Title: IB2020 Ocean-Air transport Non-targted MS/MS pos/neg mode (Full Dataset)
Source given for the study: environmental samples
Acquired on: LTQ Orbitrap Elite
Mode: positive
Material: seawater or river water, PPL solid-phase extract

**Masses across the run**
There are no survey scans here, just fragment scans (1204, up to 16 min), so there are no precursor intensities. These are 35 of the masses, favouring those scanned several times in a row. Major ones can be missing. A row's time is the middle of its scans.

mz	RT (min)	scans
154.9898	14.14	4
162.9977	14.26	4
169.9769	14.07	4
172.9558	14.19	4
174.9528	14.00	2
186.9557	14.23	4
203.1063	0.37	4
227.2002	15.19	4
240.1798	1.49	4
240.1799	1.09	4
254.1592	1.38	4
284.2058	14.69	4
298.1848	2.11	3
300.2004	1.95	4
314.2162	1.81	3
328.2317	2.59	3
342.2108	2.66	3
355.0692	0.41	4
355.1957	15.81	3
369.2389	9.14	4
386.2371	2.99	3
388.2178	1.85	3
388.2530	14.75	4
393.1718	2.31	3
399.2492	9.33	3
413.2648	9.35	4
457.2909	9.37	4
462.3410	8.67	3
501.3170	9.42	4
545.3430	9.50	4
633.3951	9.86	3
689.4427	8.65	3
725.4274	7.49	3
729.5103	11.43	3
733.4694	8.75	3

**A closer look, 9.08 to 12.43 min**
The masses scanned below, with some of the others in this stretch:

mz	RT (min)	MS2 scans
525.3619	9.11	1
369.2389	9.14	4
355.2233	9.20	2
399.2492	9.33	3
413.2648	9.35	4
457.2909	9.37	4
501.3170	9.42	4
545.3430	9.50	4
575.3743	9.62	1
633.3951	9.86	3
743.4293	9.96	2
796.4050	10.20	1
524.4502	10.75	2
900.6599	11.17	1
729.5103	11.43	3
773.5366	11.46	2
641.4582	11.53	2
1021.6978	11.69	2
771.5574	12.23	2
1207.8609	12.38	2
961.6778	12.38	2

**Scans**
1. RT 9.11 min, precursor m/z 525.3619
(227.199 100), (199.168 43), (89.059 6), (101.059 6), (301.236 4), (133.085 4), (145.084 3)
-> Ion C26H53O10+, likely [M+H]+ of C26H52O10; structure open. This scan alone may not settle the call. (p = 0.72).
Chance of each structure for C26H52O10 [M+H]+:
CCCCCCCCCC(=O)OCCOCCOCCOCCOCCOCCOCCOCCO: 35%
something else: 65%

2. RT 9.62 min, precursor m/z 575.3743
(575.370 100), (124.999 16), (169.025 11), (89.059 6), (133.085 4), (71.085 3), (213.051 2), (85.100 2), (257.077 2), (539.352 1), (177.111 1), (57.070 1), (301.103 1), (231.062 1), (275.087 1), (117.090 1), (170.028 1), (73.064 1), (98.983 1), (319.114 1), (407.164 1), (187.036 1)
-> Ion formula probably C28H56NaO10+. This ion alone may not settle the call. (p = 0.71)

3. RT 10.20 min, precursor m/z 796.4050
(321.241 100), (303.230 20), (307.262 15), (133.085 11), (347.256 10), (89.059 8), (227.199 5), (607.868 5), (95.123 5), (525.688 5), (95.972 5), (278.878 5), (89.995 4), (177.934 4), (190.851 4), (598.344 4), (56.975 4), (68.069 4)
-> Low-mass fragments fit 133.085 C6H13O3+, 89.059 C4H9O2+.

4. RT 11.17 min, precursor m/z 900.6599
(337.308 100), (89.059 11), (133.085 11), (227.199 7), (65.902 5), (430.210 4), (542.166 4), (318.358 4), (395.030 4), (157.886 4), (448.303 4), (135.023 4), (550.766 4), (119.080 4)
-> Ion C46H94NO15+, likely [M+NH4]+ of C46H90O15; structure open. This scan alone may not settle the call. (p = 0.88).
Chance of each structure for C46H90O15 [M+NH4]+:
CCCCCCCCCCCC(=O)OCCOCCOCCOCCOCCOCCOCCOCCOCCOCCOCCOCCOC(=O)CCCCCCCCC: 39%
CCCCCCCCCCCCCC(=O)OCCOCCOCCOCCOCCOCCOCCOCCOCCOCCOCCOCCOC(=O)CCCCCCC (in silico): 6%
something else: 55%

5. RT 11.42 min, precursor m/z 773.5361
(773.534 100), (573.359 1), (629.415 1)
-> Likely CCCCCCCCCCCC(=O)OCCOCCOCCOCCOCCOCCOCCOCCOCCOC(=O)CCCCCCCCC or a close isomer (C40H78O12, [M+Na]+). This ion alone may not settle the call. (p = 0.74)

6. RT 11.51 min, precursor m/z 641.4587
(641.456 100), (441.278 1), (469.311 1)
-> Ion C34H66NaO9+, likely [M+Na]+ of C34H66O9; structure open.

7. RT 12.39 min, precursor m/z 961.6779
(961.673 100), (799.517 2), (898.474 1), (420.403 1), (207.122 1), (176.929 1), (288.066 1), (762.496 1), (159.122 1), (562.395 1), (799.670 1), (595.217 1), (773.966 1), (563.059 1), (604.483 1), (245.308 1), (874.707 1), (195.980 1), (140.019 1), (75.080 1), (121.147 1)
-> Ion formula probably C50H98NaO15+. This ion alone may not settle the call.

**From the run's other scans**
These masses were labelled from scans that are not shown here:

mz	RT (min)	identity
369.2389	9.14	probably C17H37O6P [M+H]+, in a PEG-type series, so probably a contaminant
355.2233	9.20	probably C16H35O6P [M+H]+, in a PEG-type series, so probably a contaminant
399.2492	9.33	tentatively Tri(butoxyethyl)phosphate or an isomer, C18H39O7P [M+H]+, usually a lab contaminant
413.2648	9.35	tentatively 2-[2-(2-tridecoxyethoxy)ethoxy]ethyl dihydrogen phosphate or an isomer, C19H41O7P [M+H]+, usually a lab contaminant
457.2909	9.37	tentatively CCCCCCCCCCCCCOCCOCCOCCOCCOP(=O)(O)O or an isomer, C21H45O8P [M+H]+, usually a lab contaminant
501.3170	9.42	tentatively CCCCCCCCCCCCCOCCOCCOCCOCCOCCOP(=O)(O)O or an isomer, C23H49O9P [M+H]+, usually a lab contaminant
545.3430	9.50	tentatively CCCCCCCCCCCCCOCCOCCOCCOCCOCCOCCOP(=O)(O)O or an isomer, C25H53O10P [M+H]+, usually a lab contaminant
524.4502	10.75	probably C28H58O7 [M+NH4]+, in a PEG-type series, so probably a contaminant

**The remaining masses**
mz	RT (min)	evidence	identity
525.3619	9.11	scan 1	probably C26H52O10 [M+H]+
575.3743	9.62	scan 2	tentatively C28H56NaO10+
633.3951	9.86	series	probably an ethoxylated polymer, in a series 44.026 Da apart in neutral mass
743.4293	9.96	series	probably an ethoxylated polymer, in a series 44.026 Da apart in neutral mass
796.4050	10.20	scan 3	unlabelled
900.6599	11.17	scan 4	probably C46H90O15 [M+NH4]+
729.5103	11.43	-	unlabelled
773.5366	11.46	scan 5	likely CCCCCCCCCCCC(=O)OCCOCCOCCOCCOCCOCCOCCOCCOCCOC(=O)CCCCCCCCC or an isomer, C40H78O12 [M+Na]+, usually a lab contaminant
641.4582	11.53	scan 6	probably C34H66O9 [M+Na]+
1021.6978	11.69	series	probably an ethoxylated polymer, in a series 44.026 Da apart in neutral mass
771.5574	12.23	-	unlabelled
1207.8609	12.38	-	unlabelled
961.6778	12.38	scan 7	tentatively C50H98NaO15+, in a PEG-type series, so probably a contaminant